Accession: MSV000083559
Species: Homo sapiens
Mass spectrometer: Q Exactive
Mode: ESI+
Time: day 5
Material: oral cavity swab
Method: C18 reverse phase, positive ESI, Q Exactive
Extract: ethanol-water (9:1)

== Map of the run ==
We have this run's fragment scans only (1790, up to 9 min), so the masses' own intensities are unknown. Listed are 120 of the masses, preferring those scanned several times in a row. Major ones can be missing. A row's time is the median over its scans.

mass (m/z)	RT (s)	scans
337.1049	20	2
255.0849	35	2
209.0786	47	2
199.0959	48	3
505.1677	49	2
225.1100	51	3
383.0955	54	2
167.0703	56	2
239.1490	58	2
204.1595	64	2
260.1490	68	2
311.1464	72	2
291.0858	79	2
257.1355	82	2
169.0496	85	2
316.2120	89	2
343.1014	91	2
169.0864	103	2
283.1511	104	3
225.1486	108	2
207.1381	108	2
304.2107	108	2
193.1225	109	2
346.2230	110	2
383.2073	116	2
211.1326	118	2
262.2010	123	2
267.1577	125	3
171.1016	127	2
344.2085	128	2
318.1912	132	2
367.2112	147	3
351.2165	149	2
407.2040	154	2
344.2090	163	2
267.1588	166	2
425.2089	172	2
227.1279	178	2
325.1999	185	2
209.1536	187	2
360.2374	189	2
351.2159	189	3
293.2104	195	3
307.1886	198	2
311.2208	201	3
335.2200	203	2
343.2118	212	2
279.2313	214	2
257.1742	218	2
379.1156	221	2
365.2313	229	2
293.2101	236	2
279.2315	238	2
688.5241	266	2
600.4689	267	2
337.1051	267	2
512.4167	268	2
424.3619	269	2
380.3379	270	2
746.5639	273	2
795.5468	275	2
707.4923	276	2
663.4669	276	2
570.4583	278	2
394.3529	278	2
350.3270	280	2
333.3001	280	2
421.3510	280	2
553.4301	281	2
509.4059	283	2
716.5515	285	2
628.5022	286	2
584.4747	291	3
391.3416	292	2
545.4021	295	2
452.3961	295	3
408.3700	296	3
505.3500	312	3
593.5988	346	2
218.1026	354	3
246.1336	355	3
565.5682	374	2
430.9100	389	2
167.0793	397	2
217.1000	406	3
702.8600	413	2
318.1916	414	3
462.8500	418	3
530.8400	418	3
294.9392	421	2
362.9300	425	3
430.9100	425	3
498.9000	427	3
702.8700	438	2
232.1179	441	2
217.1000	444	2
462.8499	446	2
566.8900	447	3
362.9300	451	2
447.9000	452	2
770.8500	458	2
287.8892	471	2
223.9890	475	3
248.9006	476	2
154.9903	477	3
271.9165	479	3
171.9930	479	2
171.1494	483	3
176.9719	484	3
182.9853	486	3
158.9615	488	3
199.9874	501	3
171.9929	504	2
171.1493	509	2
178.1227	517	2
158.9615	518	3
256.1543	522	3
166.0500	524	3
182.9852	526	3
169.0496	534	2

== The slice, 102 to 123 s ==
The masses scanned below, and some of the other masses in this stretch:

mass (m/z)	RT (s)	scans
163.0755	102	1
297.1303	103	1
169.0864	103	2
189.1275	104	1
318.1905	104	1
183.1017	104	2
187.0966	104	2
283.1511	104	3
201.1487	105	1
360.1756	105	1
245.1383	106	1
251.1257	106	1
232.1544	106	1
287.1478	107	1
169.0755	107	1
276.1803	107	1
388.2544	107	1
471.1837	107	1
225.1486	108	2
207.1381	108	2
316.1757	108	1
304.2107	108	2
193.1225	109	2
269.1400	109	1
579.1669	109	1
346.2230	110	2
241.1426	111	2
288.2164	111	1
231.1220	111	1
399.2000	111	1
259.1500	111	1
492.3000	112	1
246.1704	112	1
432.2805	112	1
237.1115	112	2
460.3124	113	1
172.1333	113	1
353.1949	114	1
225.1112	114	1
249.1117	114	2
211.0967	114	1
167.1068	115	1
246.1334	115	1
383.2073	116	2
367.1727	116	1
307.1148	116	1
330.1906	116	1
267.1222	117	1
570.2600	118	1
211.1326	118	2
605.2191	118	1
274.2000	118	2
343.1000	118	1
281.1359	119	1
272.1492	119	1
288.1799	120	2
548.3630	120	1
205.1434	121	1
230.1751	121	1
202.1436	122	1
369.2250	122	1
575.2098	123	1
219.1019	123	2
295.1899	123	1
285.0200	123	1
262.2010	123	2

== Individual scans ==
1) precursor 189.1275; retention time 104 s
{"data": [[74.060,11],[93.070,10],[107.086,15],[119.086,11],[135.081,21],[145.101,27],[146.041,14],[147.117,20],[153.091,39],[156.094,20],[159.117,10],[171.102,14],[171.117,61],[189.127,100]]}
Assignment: The ion is C13H17O+.
Assigned peaks: 93.070 C7H9+ (loss of C6H8O) | 107.086 C8H11+ (loss of C5H6O) | 119.086 C9H11+ (loss of C4H6O) | 135.081 C9H11O+ (loss of C4H6) | 145.101 C11H13+ (loss of C2H4O) | 147.117 C11H15+ (loss of C2H2O) | 156.094 C12H12+• | 159.117 C12H15+ (loss of CH2O) | 171.117 C13H15+ (loss of H2O) | 189.127 C13H17O+ (precursor)

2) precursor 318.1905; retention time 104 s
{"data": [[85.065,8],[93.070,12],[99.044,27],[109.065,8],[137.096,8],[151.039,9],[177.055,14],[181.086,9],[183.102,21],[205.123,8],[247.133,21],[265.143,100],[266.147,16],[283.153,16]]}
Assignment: Ion C15H28NO6+, likely [M+NH4]+ of C15H24O6; structure open.
Assigned peaks: 85.065 C5H9O+ | 93.070 C7H9+ | 99.044 C5H7O2+ | 109.065 C7H9O+ | 137.096 C9H13O+ | 151.039 C8H7O3+ | 183.102 C10H15O3+ | 205.123 C13H17O2+ | 247.133 C15H19O3+ | 265.143 C15H21O4+ (loss of 2 H2O + NH3) | 283.153 C15H23O5+ (loss of H2O + NH3)

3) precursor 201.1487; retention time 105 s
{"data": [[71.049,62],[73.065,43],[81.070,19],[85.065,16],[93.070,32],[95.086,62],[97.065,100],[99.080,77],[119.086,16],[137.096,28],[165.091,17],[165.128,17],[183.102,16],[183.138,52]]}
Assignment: The ion is C11H21O3+.
Assigned peaks: 71.049 C4H7O+ | 73.065 C4H9O+ | 81.070 C6H9+ | 85.065 C5H9O+ | 93.070 C7H9+ | 95.086 C7H11+ | 97.065 C6H9O+ | 99.080 C6H11O+ | 119.086 C9H11+ | 137.096 C9H13O+ | 165.128 C11H17O+ (loss of 2 H2O) | 183.138 C11H19O2+ (loss of H2O)

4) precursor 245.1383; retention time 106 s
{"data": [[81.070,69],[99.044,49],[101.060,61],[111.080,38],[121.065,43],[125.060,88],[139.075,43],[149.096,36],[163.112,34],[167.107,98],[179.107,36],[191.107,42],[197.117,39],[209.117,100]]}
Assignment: Ion formula probably C12H21O5+.
Assigned peaks: 81.070 C6H9+ | 99.044 C5H7O2+ | 101.060 C5H9O2+ | 111.080 C7H11O+ | 121.065 C8H9O+ | 125.060 C7H9O2+ | 139.075 C8H11O2+ | 149.096 C10H13O+ | 163.112 C11H15O+ | 167.107 C10H15O2+ (loss of C2H6O3) | 179.107 C11H15O2+ | 191.107 C12H15O2+ (loss of 3 H2O) | 197.117 C11H17O3+ (loss of CH4O2) | 209.117 C12H17O3+ (loss of 2 H2O)

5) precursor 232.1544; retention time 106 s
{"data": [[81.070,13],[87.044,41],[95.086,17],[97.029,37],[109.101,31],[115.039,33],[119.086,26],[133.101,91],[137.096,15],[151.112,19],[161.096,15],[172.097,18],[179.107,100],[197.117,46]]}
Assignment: The ion is C11H22NO4+.
Assigned peaks: 81.070 C6H9+ | 87.044 C4H7O2+ | 95.086 C7H11+ | 97.029 C5H5O2+ | 109.101 C8H13+ | 115.039 C5H7O3+ | 119.086 C9H11+ | 133.101 C10H13+ | 137.096 C9H13O+ | 151.112 C10H15O+ | 161.096 C11H13O+ | 172.097 C8H14NO3+ (loss of C3H8O) | 179.107 C11H15O2+ (loss of 2 H2O + NH3) | 197.117 C11H17O3+ (loss of H2O + NH3)

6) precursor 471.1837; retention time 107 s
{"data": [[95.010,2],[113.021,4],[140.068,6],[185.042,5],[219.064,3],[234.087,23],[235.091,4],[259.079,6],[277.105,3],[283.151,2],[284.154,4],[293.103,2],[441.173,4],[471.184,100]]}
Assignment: Ion C20H32NaO11+, likely [M+Na]+ of C20H32O11; structure open.
Assigned peaks: 95.010 C3H4NaO2+ | 113.021 C3H6NaO3+ | 185.042 C6H10NaO5+ | 219.064 C12H11O4+ | 234.087 C11H15NaO4+• | 259.079 C9H16NaO7+ | 277.105 C13H18NaO5+ | 283.151 C13H24NaO5+ | 441.173 C19H30NaO10+ (loss of CH2O) | 471.184 C20H32NaO11+ (precursor)
Candidates for C20H32O11 [M+Na]+, with the chance of each: COc1cc(OC(CO)COC2OC(CO)C(O)C(O)C2O)c(OC)cc1CCCO (0.15) | COc1cc(CCCO)cc(OC)c1OC(CO)COC1OC(CO)C(O)C(O)C1O (in silico) (0.12) | other (0.73)

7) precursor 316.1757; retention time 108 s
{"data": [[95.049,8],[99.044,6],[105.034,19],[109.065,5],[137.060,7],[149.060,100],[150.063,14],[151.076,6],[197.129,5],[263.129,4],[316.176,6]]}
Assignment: Ion C15H26NO6+, likely [M+NH4]+ of C15H22O6; structure open.
Assigned peaks: 95.049 C6H7O+ | 99.044 C5H7O2+ | 105.034 C7H5O+ | 109.065 C7H9O+ | 137.060 C8H9O2+ | 149.060 C9H9O2+ | 151.076 C9H11O2+ | 263.129 C15H19O4+ (loss of 2 H2O + NH3) | 316.176 C15H26NO6+ (precursor)
Candidates for C15H22O6 [M+NH4]+, with the chance of each: 2-[2-[2-(2-hydroxyethoxy)ethoxy]ethoxy]ethyl benzoate, O=C(OCCOCCOCCOCCO)c1ccccc1 (0.49) | other (0.51)

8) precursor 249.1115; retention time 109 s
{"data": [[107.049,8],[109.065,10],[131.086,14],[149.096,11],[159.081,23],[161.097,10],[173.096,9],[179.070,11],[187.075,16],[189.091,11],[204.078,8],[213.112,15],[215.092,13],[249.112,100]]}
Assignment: The ion is C14H17O4+.
Assigned peaks: 107.049 C7H7O+ | 109.065 C7H9O+ | 131.086 C10H11+ | 149.096 C10H13O+ | 159.081 C11H11O+ (loss of C3H6O3) | 161.097 C11H13O+ (loss of C3H4O3) | 173.096 C12H13O+ (loss of C2H4O3) | 179.070 C10H11O3+ (loss of C4H6O) | 187.075 C12H11O2+ (loss of C2H6O2) | 189.091 C12H13O2+ (loss of C2H4O2) | 204.078 C12H12O3+• | 249.112 C14H17O4+ (precursor)

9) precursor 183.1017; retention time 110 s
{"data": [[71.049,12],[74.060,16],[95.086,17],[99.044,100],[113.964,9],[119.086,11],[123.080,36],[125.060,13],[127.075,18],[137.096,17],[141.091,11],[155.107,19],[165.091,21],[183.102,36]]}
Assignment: The ion is C10H15O3+. May be an in-source fragment.
Assigned peaks: 71.049 C4H7O+ | 95.086 C7H11+ (loss of C3H4O3) | 99.044 C5H7O2+ (loss of C5H8O) | 119.086 C9H11+ (loss of CH2O2 + H2O) | 125.060 C7H9O2+ (loss of C3H6O) | 127.075 C7H11O2+ (loss of C3H4O) | 137.096 C9H13O+ (loss of CH2O2) | 141.091 C8H13O2+ (loss of C2H2O) | 155.107 C9H15O2+ (loss of CO) | 165.091 C10H13O2+ (loss of H2O) | 183.102 C10H15O3+ (precursor)

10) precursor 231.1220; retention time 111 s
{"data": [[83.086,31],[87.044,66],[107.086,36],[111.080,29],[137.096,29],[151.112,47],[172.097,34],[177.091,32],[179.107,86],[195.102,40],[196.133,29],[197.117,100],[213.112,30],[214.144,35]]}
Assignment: Ion C11H19O5+, likely [M+H]+ of C11H18O5; structure open.
Assigned peaks: 83.086 C6H11+ | 87.044 C4H7O2+ | 107.086 C8H11+ | 111.080 C7H11O+ | 137.096 C9H13O+ (loss of C2H6O4) | 151.112 C10H15O+ (loss of CH4O4) | 177.091 C11H13O2+ (loss of 3 H2O) | 195.102 C11H15O3+ (loss of 2 H2O) | 213.112 C11H17O4+ (loss of H2O)
Candidates for C11H18O5 [M+H]+, with the chance of each: 8-(oxiran-2-ylmethoxy)-8-oxooctanoic acid, O=C(O)CCCCCCC(=O)OCC1CO1 (0.12) | other (0.88)

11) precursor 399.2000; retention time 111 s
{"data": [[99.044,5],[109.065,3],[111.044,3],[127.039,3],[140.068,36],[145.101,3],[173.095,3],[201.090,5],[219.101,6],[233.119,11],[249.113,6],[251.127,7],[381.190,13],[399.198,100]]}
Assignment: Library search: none. Formula candidates: C19H28N4NaO4+, score 0.12. Precursor loses H2O to 381.190. By mass alone: 145.101 C11H13+, 109.065 C7H9O+.

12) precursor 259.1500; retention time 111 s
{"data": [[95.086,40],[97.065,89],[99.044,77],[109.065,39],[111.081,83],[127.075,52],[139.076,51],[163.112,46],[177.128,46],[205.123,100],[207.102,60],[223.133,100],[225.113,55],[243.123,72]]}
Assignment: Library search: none. No formula scored well. By mass alone: 95.086 C7H11+.

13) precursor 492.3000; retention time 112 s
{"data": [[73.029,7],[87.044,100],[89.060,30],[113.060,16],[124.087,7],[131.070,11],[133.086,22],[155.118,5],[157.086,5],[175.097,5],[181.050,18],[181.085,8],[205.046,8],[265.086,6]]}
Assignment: Tentatively OCCOCCOCCOCCOCCOOCCOCCOCCOCCOCCO or a related isomer (C20H42O12, [M+NH4]+). Likely class: Organooxygen compounds.
Assigned peaks: 73.029 C3H5O2+ | 87.044 C4H7O2+ | 89.060 C4H9O2+ | 113.060 C6H9O2+ | 131.070 C6H11O3+ | 133.086 C6H13O3+ | 157.086 C8H13O3+ | 175.097 C8H15O4+ | 181.050 C9H9O4+ | 181.085 C10H13O3+
Candidates for C20H42O12 [M+NH4]+, with the chance of each: OCCOCCOCCOCCOCCOOCCOCCOCCOCCOCCO (0.19) | other (0.81)

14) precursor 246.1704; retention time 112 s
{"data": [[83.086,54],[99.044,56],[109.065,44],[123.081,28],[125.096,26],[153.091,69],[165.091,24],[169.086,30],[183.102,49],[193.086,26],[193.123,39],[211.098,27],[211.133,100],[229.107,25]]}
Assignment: Ion C12H24NO4+, likely [M+NH4]+ of C12H20O4; structure open.
Assigned peaks: 83.086 C6H11+ | 99.044 C5H7O2+ | 109.065 C7H9O+ | 125.096 C8H13O+ | 153.091 C9H13O2+ | 165.091 C10H13O2+ | 169.086 C9H13O3+ | 183.102 C10H15O3+ | 193.123 C12H17O2+ (loss of 2 H2O + NH3) | 211.133 C12H19O3+ (loss of H2O + NH3)
Candidates for C12H20O4 [M+NH4]+, with the chance of each: CC(=O)CCC(=O)CCCCCCC(=O)O (in silico) (0.06) | 3-(5,6-dihydroxyheptyl)-4-methyl-2H-furan-5-one, CC1=C(CCCCC(O)C(C)O)COC1=O (0.04) | other (0.90)

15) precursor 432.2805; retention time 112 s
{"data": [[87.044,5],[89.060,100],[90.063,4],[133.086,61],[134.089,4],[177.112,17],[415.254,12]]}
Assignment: Likely Nonaethylene glycol, OCCOCCOCCOCCOCCOCCOCCOCCOCCO (C18H38O10, [M+NH4]+). Likely class: Organooxygen compounds.
Assigned peaks: 87.044 C4H7O2+ | 89.060 C4H9O2+ | 133.086 C6H13O3+ | 177.112 C8H17O4+ | 415.254 C18H39O10+ (loss of NH3)
Candidates for C18H38O10 [M+NH4]+, with the chance of each: Nonaethylene glycol, OCCOCCOCCOCCOCCOCCOCCOCCOCCO (0.88) | other (0.12)

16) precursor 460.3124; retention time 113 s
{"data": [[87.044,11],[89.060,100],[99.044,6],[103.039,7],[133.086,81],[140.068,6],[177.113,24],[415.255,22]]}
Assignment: [M+NH4]+ of C20H42O10; best candidate, uncertain: PEG-10EO, CCOCCOCCOCCOCCOCCOCCOCCOCCOCCO. Likely class: Organooxygen compounds.
Assigned peaks: 87.044 C4H7O2+ | 89.060 C4H9O2+ | 99.044 C5H7O2+ | 103.039 C4H7O3+ | 133.086 C6H13O3+ | 177.113 C8H17O4+ | 415.255 C18H39O10+ (loss of C2H7N)
Candidates for C20H42O10 [M+NH4]+, with the chance of each: PEG-10EO, CCOCCOCCOCCOCCOCCOCCOCCOCCOCCO (0.54) | other (0.46)

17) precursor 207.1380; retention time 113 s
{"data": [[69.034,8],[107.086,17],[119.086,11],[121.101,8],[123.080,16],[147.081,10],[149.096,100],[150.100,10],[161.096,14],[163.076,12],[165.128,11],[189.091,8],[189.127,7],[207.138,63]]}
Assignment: The ion is C13H19O2+.
Assigned peaks: 69.034 C4H5O+ | 107.086 C8H11+ | 119.086 C9H11+ (loss of C4H8O2) | 121.101 C9H13+ (loss of C4H6O2) | 147.081 C10H11O+ (loss of C3H8O) | 149.096 C10H13O+ (loss of C3H6O) | 161.096 C11H13O+ (loss of C2H6O) | 163.076 C10H11O2+ (loss of C3H8) | 165.128 C11H17O+ (loss of C2H2O) | 189.127 C13H17O+ (loss of H2O) | 207.138 C13H19O2+ (precursor)

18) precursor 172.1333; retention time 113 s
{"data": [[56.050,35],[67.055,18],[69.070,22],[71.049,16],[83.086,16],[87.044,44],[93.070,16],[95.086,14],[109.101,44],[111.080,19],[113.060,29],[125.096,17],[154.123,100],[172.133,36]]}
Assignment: Ion C9H18NO2+, likely [M+H]+ of C9H17NO2; structure open.
Assigned peaks: 56.050 C3H6N+ | 67.055 C5H7+ | 69.070 C5H9+ | 71.049 C4H7O+ | 83.086 C6H11+ (loss of C3H7NO2) | 87.044 C4H7O2+ (loss of C5H11N) | 93.070 C7H9+ | 95.086 C7H11+ (loss of C2H7NO2) | 109.101 C8H13+ (loss of CH5NO2) | 111.080 C7H11O+ (loss of C2H7NO) | 113.060 C6H9O2+ (loss of C3H9N) | 125.096 C8H13O+ (loss of CH5NO) | 154.123 C9H16NO+ (loss of H2O) | 172.133 C9H18NO2+ (precursor)

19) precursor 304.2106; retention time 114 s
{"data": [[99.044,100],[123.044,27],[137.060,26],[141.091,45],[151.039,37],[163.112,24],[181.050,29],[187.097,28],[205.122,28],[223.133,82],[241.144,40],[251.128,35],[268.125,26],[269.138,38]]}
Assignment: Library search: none. Formula candidates: C15H30NO5+, score 0.15.

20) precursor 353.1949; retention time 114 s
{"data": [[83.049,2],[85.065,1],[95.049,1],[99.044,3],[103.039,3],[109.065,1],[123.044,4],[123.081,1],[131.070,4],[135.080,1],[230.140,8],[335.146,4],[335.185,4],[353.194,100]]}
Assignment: Ion formula probably C17H30NaO6+. This scan alone may not settle the call.
Assigned peaks: 83.049 C5H7O+ | 85.065 C5H9O+ | 95.049 C6H7O+ | 99.044 C5H7O2+ | 103.039 C4H7O3+ | 109.065 C7H9O+ | 123.044 C7H7O2+ | 131.070 C6H11O3+ | 135.080 C9H11O+ | 335.185 C17H28NaO5+ (loss of H2O) | 353.194 C17H30NaO6+ (precursor)

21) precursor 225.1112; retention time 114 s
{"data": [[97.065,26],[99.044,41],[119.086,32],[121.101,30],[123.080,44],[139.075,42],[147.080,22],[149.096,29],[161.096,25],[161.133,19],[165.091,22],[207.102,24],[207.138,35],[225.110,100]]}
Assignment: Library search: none. Formula candidates: C12H17O4+, score 0.86. Under C12H17O4+: fragment formulas: 207.102 C12H15O3+, 165.091 C10H13O2+, 161.096 C11H13O+, 149.096 C10H13O+, 147.080 C10H11O+, 139.075 C8H11O2+, 121.101 C9H13+, 119.086 C9H11+, 99.044 C5H7O2+, 97.065 C6H9O+. Precursor loses H2O to 207.102, C2H4O2 to 165.091, CH2O2 + H2O to 161.096.

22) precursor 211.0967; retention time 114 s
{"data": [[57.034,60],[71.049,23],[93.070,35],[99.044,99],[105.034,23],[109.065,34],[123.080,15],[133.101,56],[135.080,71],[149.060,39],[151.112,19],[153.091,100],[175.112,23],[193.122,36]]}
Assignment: The ion is C11H15O4+.
Assigned peaks: 57.034 C3H5O+ | 71.049 C4H7O+ | 93.070 C7H9+ | 99.044 C5H7O2+ | 105.034 C7H5O+ | 109.065 C7H9O+ | 133.101 C10H13+ (loss of CH2O4) | 135.080 C9H11O+ (loss of C2H4O3) | 149.060 C9H9O2+ (loss of C2H6O2) | 153.091 C9H13O2+ (loss of C2H2O2)

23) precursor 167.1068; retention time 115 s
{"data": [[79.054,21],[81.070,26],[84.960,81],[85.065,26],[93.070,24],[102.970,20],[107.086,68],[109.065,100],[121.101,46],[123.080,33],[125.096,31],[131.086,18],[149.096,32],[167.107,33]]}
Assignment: The ion is C10H15O2+.
Assigned peaks: 79.054 C6H7+ (loss of C4H8O2) | 81.070 C6H9+ (loss of C4H6O2) | 85.065 C5H9O+ (loss of C5H6O) | 93.070 C7H9+ (loss of C3H6O2) | 107.086 C8H11+ (loss of C2H4O2) | 109.065 C7H9O+ (loss of C3H6O) | 121.101 C9H13+ (loss of CH2O2) | 125.096 C8H13O+ (loss of C2H2O) | 131.086 C10H11+ (loss of 2 H2O) | 149.096 C10H13O+ (loss of H2O) | 167.107 C10H15O2+ (precursor)

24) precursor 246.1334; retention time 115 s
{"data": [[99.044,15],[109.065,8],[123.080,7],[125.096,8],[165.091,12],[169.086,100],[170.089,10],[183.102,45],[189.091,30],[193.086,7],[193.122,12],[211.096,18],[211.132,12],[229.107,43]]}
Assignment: Ion C11H20NO5+, likely [M+NH4]+ of C11H16O5; structure open.
Assigned peaks: 99.044 C5H7O2+ | 109.065 C7H9O+ | 125.096 C8H13O+ | 165.091 C10H13O2+ | 169.086 C9H13O3+ (loss of C2H7NO2) | 183.102 C10H15O3+ (loss of CH5NO2) | 193.086 C11H13O3+ (loss of 2 H2O + NH3) | 211.096 C11H15O4+ (loss of H2O + NH3) | 229.107 C11H17O5+ (loss of NH3)

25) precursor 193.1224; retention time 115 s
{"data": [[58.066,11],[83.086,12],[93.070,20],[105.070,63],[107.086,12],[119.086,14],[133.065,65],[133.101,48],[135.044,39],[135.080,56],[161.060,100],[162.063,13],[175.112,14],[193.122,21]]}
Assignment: Appears at about the same time as scan 14, and the two masses fit one molecule, C12H20O4, as [M+NH4]+ there and [M+H-2H2O]+ here. The ion is then C12H17O2+.
Assigned peaks: 83.086 C6H11+ | 93.070 C7H9+ | 105.070 C8H9+ (loss of C4H8O2) | 107.086 C8H11+ (loss of C4H6O2) | 119.086 C9H11+ (loss of C3H6O2) | 133.065 C9H9O+ (loss of C3H8O) | 133.101 C10H13+ (loss of C2H4O2) | 135.044 C8H7O2+ (loss of C4H10) | 135.080 C9H11O+ (loss of C3H6O) | 175.112 C12H15O+ (loss of H2O) | 193.122 C12H17O2+ (precursor)

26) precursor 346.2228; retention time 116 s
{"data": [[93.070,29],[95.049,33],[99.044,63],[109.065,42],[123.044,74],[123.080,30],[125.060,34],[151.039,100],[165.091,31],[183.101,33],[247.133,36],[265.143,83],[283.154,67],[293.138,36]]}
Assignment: Ion C17H32NO6+, likely [M+NH4]+ of C17H28O6; structure open.
Assigned peaks: 93.070 C7H9+ | 95.049 C6H7O+ | 99.044 C5H7O2+ | 109.065 C7H9O+ | 123.044 C7H7O2+ | 125.060 C7H9O2+ | 151.039 C8H7O3+ | 165.091 C10H13O2+ | 183.101 C10H15O3+ | 247.133 C15H19O3+ | 265.143 C15H21O4+ | 283.154 C15H23O5+

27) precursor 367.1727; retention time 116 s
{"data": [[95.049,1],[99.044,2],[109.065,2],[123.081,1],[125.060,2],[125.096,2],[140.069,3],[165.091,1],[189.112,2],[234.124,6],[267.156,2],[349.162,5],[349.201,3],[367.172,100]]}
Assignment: Ion formula probably C17H28NaO7+.
Assigned peaks: 95.049 C6H7O+ | 99.044 C5H7O2+ | 109.065 C7H9O+ | 125.060 C7H9O2+ | 125.096 C8H13O+ | 165.091 C10H13O2+ | 189.112 C9H17O4+ | 267.156 C13H24NaO4+ | 349.162 C17H26NaO6+ (loss of H2O) | 367.172 C17H28NaO7+ (precursor)

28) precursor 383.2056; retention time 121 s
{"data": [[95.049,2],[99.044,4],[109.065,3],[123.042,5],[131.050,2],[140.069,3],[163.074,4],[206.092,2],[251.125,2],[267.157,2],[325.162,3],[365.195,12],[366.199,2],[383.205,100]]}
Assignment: Ion formula probably C18H32NaO7+. This scan alone may not settle the call.
Assigned peaks: 95.049 C6H7O+ | 99.044 C5H7O2+ | 109.065 C7H9O+ | 123.042 C5H8NaO2+ | 131.050 C9H7O+ | 251.125 C12H20NaO4+ | 267.157 C13H24NaO4+ | 325.162 C15H26NaO6+ (loss of C3H6O) | 365.195 C18H30NaO6+ (loss of H2O) | 383.205 C18H32NaO7+ (precursor)

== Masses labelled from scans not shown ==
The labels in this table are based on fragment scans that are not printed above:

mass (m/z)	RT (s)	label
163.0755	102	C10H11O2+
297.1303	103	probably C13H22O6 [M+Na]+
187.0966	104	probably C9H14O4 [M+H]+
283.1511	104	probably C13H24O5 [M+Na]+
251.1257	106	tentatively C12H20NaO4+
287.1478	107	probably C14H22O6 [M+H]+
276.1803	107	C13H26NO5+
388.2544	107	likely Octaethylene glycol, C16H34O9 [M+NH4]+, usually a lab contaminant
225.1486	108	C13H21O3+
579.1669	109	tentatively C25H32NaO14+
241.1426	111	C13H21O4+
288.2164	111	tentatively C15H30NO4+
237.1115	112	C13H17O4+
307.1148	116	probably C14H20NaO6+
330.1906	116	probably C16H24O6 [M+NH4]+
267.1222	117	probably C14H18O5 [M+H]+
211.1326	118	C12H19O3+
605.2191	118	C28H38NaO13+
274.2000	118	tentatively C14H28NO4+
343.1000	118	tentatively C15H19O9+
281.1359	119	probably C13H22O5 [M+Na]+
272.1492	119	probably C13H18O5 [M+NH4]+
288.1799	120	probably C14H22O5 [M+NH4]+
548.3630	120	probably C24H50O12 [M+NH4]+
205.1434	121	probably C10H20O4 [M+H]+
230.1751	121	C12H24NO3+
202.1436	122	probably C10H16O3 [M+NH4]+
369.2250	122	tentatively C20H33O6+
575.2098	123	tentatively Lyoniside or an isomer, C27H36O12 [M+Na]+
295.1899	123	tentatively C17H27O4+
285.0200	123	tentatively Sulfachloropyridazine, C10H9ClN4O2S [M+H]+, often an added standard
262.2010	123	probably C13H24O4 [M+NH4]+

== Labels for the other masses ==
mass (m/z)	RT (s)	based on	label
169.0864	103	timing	probably [M+H-H2O]+ of the molecule that gives 187.0966 (C9H14O4)
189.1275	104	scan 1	C13H17O+
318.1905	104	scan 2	probably C15H24O6 [M+NH4]+
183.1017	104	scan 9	C10H15O3+
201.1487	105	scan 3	C11H21O3+
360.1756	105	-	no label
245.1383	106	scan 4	tentatively C12H21O5+
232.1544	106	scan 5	C11H22NO4+
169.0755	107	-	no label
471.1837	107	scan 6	probably C20H32O11 [M+Na]+
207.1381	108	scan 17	C13H19O2+
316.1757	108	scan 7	probably C15H22O6 [M+NH4]+
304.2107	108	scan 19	no label
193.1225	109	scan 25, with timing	probably [M+H-2H2O]+ of the molecule that gives 246.1704 (C12H20O4)
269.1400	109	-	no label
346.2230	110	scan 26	probably C17H28O6 [M+NH4]+
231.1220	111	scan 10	probably C11H18O5 [M+H]+
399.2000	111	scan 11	no label
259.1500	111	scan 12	no label
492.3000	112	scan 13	tentatively OCCOCCOCCOCCOCCOOCCOCCOCCOCCOCCO or an isomer, C20H42O12 [M+NH4]+, usually a lab contaminant
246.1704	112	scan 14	probably C12H20O4 [M+NH4]+
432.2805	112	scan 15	likely Nonaethylene glycol, C18H38O10 [M+NH4]+, usually a lab contaminant
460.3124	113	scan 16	tentatively PEG-10EO, C20H42O10 [M+NH4]+, usually a lab contaminant
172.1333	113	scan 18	probably C9H17NO2 [M+H]+
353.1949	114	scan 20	tentatively C17H30NaO6+
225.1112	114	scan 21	no label
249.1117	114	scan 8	C14H17O4+
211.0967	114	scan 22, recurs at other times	C11H15O4+ (perhaps background, or a peak's tail)
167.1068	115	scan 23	C10H15O2+
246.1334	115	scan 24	probably C11H16O5 [M+NH4]+
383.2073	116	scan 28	tentatively C18H32NaO7+
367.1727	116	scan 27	tentatively C17H28NaO7+
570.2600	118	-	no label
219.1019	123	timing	probably [M+H-2H2O]+ of the molecule that gives 272.1492 (C13H18O5)

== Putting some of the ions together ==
- At 104 s, 2 masses probably come from one molecule, C9H14O4: 187.0966 [M+H]+ and 169.0864 [M+H-H2O]+.
- At 112 s, 2 masses probably come from one molecule, C12H20O4: 246.1704 [M+NH4]+ and 193.1225 [M+H-2H2O]+.
- At 119 s, 2 masses probably come from one molecule, C13H18O5: 272.1492 [M+NH4]+ and 219.1019 [M+H-2H2O]+.